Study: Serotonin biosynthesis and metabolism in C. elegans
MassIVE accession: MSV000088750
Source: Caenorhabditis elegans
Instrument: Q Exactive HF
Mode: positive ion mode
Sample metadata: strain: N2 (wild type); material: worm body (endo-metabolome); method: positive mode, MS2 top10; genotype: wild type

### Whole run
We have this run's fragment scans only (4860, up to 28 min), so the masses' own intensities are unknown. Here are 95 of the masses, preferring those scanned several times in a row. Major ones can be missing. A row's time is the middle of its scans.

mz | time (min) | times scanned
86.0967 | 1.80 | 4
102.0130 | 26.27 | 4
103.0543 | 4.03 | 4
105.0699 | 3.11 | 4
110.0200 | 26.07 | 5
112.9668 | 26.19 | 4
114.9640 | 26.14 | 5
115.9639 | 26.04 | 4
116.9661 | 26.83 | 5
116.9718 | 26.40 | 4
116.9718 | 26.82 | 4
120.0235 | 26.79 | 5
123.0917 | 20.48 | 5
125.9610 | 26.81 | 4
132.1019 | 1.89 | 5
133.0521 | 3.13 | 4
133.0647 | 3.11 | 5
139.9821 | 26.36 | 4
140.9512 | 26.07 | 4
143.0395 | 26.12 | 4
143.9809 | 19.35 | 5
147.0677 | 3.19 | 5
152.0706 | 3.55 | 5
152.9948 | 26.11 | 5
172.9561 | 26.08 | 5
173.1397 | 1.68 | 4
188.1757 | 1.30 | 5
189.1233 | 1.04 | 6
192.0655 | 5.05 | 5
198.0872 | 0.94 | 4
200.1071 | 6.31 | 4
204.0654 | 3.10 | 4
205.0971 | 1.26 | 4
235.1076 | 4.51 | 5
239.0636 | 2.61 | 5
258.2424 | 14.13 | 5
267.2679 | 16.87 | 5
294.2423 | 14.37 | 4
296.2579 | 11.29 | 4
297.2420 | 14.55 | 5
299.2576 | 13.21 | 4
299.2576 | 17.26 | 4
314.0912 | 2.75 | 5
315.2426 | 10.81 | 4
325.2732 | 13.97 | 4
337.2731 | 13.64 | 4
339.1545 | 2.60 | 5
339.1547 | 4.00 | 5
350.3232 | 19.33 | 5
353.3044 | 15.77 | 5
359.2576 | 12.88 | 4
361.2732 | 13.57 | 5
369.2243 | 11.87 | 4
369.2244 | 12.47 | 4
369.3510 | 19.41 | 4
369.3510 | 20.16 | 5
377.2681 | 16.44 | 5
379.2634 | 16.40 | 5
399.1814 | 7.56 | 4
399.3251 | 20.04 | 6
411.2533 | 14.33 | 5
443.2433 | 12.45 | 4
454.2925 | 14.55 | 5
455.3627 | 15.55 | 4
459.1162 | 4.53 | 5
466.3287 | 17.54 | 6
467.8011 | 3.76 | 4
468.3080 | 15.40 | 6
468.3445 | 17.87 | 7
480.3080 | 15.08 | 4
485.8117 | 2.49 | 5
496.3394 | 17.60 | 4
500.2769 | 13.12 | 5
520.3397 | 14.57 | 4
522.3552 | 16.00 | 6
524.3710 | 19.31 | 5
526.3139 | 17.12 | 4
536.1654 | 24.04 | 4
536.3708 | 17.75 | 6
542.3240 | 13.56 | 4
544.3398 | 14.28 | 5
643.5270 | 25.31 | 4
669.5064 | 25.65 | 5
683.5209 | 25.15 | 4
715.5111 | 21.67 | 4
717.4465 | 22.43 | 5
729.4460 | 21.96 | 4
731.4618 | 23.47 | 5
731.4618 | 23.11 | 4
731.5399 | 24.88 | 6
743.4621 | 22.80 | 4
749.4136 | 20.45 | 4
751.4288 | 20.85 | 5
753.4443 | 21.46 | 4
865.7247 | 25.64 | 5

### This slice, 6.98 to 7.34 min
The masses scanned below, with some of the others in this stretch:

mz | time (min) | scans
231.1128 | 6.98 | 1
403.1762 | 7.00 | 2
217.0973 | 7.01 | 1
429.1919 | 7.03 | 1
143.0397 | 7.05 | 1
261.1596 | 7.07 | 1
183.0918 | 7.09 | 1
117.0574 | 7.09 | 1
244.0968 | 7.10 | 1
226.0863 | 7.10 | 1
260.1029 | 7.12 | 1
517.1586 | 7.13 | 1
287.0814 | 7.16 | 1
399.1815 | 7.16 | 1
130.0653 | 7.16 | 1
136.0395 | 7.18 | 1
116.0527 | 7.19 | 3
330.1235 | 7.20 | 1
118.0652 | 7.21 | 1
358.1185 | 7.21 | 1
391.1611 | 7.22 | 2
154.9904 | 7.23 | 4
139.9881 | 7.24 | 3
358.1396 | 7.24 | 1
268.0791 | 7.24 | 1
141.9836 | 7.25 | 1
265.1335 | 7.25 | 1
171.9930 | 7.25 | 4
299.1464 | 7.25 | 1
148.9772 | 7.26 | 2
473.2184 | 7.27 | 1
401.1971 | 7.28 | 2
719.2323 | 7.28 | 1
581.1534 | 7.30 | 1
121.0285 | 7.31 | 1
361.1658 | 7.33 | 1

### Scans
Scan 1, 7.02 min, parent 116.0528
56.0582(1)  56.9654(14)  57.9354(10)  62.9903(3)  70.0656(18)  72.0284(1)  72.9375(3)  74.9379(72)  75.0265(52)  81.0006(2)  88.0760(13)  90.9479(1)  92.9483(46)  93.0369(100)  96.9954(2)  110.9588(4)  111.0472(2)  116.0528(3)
Best ion formula, uncertain: C5H10NS+. The call may need more than this one scan. Much of the strong signal is not assigned to this ion.

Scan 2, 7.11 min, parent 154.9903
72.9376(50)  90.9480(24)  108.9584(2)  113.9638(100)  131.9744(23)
Reads as inorganic or metal-containing ion. Estimated probability 0.80.

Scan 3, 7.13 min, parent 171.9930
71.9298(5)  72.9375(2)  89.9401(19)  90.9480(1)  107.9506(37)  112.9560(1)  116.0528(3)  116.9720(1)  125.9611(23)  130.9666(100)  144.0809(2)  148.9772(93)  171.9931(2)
Reads as inorganic or metal-containing ion. Estimated probability 0.80.

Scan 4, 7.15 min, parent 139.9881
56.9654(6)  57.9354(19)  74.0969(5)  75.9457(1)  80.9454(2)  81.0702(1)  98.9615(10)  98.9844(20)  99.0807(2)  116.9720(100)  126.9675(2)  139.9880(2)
Reads as inorganic or metal-containing ion. Estimated probability 0.80.

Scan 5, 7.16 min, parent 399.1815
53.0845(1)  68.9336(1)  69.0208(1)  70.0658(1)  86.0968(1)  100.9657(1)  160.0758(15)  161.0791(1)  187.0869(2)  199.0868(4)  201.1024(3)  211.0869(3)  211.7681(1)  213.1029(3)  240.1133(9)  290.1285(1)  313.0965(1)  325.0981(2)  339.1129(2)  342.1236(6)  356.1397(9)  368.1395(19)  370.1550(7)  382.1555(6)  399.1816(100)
Likely formula C24H22N4O2 ([M+H]+, ion C24H23N4O2+). Estimated probability 0.70.
Peak formulas, by exact mass: m/z 70.0658 C4H8N+; m/z 86.0968 C5H12N+; m/z 160.0758 C10H10NO+; m/z 187.0869 C11H11N2O+; m/z 199.0868 C12H11N2O+; m/z 201.1024 C12H13N2O+; m/z 211.0869 C13H11N2O+; m/z 213.1029 C13H13N2O+; m/z 240.1133 C14H14N3O+; m/z 290.1285 C18H16N3O+; m/z 313.0965 C20H13N2O2+; m/z 325.0981 C21H13N2O2+; m/z 339.1129 C22H15N2O2+; m/z 342.1236 C21H16N3O2+; m/z 356.1397 C22H18N3O2+; m/z 368.1395 C23H18N3O2+; m/z 370.1550 C23H20N3O2+; m/z 382.1555 C24H20N3O2+; m/z 399.1816 precursor

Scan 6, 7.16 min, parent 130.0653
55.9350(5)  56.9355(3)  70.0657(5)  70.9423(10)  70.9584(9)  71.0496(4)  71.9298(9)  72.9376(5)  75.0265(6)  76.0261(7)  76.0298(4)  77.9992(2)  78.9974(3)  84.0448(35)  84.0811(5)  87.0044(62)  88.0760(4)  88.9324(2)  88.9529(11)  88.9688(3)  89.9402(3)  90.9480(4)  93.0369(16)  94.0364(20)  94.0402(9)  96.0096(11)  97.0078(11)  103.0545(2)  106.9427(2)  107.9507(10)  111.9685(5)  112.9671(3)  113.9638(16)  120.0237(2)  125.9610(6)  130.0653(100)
Best ion formula, uncertain: C9H8N+. May be an in-source fragment. Much of the strong signal is not assigned to this ion.

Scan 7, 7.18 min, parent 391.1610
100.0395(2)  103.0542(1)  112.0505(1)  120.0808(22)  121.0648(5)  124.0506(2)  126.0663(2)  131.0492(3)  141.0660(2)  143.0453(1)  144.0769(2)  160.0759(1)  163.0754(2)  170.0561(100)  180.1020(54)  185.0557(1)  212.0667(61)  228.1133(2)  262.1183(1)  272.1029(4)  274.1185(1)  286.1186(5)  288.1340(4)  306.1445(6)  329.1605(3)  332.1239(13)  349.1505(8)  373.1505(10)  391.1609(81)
Likely formula C18H22N4O6 ([M+H]+, ion C18H23N4O6+). Estimated probability 0.95. Class: Carboxylic acids and derivatives.
Peak formulas, by exact mass: m/z 120.0808 C8H10N+; m/z 121.0648 C8H9O+; m/z 170.0561 C6H8N3O3+; m/z 180.1020 C10H14NO2+; m/z 212.0667 C8H10N3O4+; m/z 286.1186 C15H16N3O3+; m/z 288.1340 C15H18N3O3+; m/z 306.1445 C15H20N3O4+; m/z 332.1239 C16H18N3O5+; m/z 349.1505 C16H21N4O5+; m/z 373.1505 C18H21N4O5+; m/z 391.1609 precursor

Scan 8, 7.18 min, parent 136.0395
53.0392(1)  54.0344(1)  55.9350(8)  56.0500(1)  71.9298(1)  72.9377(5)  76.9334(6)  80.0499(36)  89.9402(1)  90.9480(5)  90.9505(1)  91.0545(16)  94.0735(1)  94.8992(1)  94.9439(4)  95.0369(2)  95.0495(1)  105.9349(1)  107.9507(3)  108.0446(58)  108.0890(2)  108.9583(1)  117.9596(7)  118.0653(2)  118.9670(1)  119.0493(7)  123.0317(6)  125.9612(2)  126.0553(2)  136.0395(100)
Likely 5-Aminosalicylic acid, Nc1ccc(O)c(C(=O)O)c1 (C7H7NO3, [M+H-H2O]+). Estimated probability 0.89. Class: Benzene and substituted derivatives.
Peak formulas, by exact mass: m/z 80.0499 C5H6N+; m/z 108.0446 C6H6NO+; m/z 123.0317 C6H5NO2+•; m/z 136.0395 precursor
Ranked candidates for C7H7NO3 [M+H-H2O]+: 5-Aminosalicylic acid, Nc1ccc(O)c(C(=O)O)c1: 0.89; none of these: 0.11

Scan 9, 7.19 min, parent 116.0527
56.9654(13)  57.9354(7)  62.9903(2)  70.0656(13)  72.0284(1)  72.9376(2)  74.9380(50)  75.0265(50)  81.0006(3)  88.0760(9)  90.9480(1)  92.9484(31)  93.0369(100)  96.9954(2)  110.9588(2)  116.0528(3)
Best ion formula, uncertain: C5H10NS+. The call may need more than this one scan. Much of the strong signal is not assigned to this ion.

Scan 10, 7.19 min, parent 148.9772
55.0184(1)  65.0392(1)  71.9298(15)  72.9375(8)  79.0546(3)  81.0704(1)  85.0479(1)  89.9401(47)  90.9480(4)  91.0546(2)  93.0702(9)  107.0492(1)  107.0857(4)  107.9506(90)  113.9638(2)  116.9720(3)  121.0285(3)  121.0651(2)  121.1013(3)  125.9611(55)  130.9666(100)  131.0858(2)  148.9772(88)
Probably not a sample metabolite as such: iron adduct ion, FeC2H7NO3+. Estimated probability 0.97.

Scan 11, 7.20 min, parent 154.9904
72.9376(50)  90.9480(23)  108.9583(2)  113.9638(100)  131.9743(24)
Reads as inorganic or metal-containing ion. Estimated probability 0.80.

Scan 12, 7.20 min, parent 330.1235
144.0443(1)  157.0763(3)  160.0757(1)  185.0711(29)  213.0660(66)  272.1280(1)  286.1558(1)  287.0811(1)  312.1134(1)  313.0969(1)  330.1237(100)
The ion is C20H16N3O2+. Estimated probability 0.99.
Peak formulas, by exact mass: m/z 157.0763 C10H9N2+; m/z 185.0711 C11H9N2O+; m/z 213.0660 C12H9N2O2+; m/z 330.1237 precursor
Ranked candidates for C20H15N3O2 [M+H]+: 3,4-bis(1H-indol-3-yl)pyrrolidine-2,5-dione, O=C1NC(=O)C(c2c[nH]c3ccccc23)C1c1c[nH]c2ccccc12: 0.20; O=C(C1=NCCc2c1[nH]c1ccc(O)cc21)c1c[nH]c2ccccc12 (in silico): 0.11; O=C(C1=NCCc2c1[nH]c1cc(O)ccc21)c1c[nH]c2ccccc12 (in silico): 0.06; none of these: 0.63

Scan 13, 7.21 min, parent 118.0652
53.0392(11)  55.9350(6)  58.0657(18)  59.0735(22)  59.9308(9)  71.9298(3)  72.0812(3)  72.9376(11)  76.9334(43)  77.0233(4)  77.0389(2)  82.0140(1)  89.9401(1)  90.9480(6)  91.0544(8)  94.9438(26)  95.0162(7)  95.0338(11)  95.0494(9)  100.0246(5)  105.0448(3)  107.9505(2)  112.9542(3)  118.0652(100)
The ion is C8H8N+.

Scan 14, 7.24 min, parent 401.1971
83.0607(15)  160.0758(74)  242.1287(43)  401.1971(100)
Likely formula C24H24N4O2 ([M+H]+, ion C24H25N4O2+). Estimated probability 0.72.
Peak formulas, by exact mass: m/z 83.0607 C4H7N2+; m/z 160.0758 C10H10NO+; m/z 242.1287 C14H16N3O+; m/z 401.1971 precursor
Ranked candidates for C24H24N4O2 [M+H]+: COc1ccc2[nH]cc(CN3CCc4c(nc(-c5ccc(C)cc5)[nH]c4=O)C3)c2c1: 0.13; none of these: 0.87

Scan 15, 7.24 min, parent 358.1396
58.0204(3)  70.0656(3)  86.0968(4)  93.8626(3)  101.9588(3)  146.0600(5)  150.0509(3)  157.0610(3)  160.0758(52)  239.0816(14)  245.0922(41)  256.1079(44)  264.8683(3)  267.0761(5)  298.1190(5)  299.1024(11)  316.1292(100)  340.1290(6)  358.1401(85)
Likely formula C18H19N3O5 ([M+H]+, ion C18H20N3O5+). Estimated probability 0.75.
Peak formulas, by exact mass: m/z 146.0600 C9H8NO+; m/z 160.0758 C10H10NO+; m/z 239.0816 C14H11N2O2+; m/z 245.0922 C13H13N2O3+; m/z 256.1079 C14H14N3O2+; m/z 267.0761 C15H11N2O3+; m/z 298.1190 C16H16N3O3+; m/z 299.1024 C16H15N2O4+; m/z 316.1292 C16H18N3O4+; m/z 340.1290 C18H18N3O4+; m/z 358.1401 precursor
Ranked candidates for C18H19N3O5 [M+H]+: COC(=O)C1=NN(C(C)=O)C2(CC(=O)N(c3cc(C)cc(C)c3)C2=O)C1: 0.39; none of these: 0.61

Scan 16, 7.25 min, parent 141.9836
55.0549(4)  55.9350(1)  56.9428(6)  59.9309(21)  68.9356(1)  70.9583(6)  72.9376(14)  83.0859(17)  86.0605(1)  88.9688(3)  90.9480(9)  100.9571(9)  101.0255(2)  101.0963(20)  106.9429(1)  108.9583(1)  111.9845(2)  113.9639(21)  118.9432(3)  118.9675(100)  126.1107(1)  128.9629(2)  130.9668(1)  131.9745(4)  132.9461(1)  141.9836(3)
Reads as inorganic or metal-containing ion. Estimated probability 0.80.

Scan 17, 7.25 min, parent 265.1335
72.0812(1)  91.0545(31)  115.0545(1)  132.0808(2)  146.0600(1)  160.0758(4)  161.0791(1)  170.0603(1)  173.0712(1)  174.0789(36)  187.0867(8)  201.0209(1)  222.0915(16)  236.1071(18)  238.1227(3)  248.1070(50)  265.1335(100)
[M+H]+ of C17H16N2O; best candidate, uncertain: 1-phenyl-2,3,4,9-tetrahydro-1H-pyrido[3,4-b]indol-6-ol, Oc1ccc2[nH]c3c(c2c1)CCNC3c1ccccc1. Estimated probability 0.63.
Peak formulas, by exact mass: m/z 91.0545 C7H7+; m/z 132.0808 C9H10N+; m/z 160.0758 C10H10NO+; m/z 174.0789 C10H10N2O+•; m/z 187.0867 C11H11N2O+; m/z 222.0915 C15H12NO+; m/z 236.1071 C16H14NO+; m/z 238.1227 C16H16NO+; m/z 248.1070 C17H14NO+; m/z 265.1335 precursor
Ranked candidates for C17H16N2O [M+H]+: 1-phenyl-2,3,4,9-tetrahydro-1H-pyrido[3,4-b]indol-6-ol, Oc1ccc2[nH]c3c(c2c1)CCNC3c1ccccc1: 0.63; Oc1ccc2[nH]cc3c2c1C(c1ccccc1)NCC3: 0.12; none of these: 0.25

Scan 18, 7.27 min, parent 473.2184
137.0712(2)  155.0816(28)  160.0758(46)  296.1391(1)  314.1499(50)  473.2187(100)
Likely formula C27H28N4O4 ([M+H]+, ion C27H29N4O4+). Estimated probability 0.70.
Peak formulas, by exact mass: m/z 155.0816 C7H11N2O2+; m/z 160.0758 C10H10NO+; m/z 314.1499 C17H20N3O3+; m/z 473.2187 precursor
Ranked candidates for C27H28N4O4 [M+H]+: COc1ccc2[nH]c(CN3CCOc4ccccc4Oc4ncccc4C(=O)N(C)CC3)cc2c1: 0.35; Cc1cc(OC2CNC(C(=O)N3CC=C(c4ccccc4)C3)C(C(=O)NO)C2)c2ccccc2n1: 0.03; none of these: 0.62

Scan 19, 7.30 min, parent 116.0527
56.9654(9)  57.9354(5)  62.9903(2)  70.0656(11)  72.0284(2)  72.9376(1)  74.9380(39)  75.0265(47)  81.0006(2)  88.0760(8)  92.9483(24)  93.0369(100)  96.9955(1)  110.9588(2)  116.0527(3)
Best ion formula, uncertain: C5H10NS+. The call may need more than this one scan. Much of the strong signal is not assigned to this ion.

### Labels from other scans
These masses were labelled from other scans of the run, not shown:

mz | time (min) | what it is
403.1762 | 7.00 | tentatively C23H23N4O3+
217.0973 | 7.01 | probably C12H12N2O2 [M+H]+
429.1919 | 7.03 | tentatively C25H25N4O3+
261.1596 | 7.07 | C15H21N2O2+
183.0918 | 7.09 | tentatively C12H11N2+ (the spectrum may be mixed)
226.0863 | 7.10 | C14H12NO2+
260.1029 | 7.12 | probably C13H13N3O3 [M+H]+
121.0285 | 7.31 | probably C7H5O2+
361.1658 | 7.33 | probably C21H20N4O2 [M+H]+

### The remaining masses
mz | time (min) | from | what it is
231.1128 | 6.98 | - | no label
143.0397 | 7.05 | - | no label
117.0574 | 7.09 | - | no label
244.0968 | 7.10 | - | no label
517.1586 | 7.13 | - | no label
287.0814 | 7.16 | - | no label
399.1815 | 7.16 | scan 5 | probably C24H22N4O2 [M+H]+
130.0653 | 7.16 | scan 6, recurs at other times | tentatively C9H8N+ (the spectrum may be mixed) (perhaps background, or a peak's tail)
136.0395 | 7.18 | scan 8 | likely 5-Aminosalicylic acid, C7H7NO3 [M+H-H2O]+
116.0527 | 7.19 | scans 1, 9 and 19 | tentatively C5H10NS+ (the spectrum may be mixed)
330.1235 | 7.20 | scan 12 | C20H16N3O2+
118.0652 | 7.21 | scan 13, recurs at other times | probably C8H8N+ (perhaps background, or a peak's tail)
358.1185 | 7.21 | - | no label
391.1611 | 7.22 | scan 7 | probably C18H22N4O6 [M+H]+
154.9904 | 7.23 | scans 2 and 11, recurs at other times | probably an inorganic or metal-containing ion (perhaps background, or a peak's tail)
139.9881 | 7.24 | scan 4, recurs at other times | probably an inorganic or metal-containing ion (perhaps background, or a peak's tail)
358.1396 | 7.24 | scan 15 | probably C18H19N3O5 [M+H]+
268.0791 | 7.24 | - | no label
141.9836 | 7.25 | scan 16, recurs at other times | probably an inorganic or metal-containing ion (perhaps background, or a peak's tail)
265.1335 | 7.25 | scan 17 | tentatively 1-phenyl-2,3,4,9-tetrahydro-1H-pyrido[3,4-b]indol-6-ol, C17H16N2O [M+H]+
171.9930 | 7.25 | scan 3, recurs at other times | probably an inorganic or metal-containing ion (perhaps background, or a peak's tail)
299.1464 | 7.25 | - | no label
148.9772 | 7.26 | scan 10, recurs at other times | probably an iron adduct ion (perhaps background, or a peak's tail)
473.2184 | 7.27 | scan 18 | probably C27H28N4O4 [M+H]+
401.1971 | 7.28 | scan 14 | probably C24H24N4O2 [M+H]+
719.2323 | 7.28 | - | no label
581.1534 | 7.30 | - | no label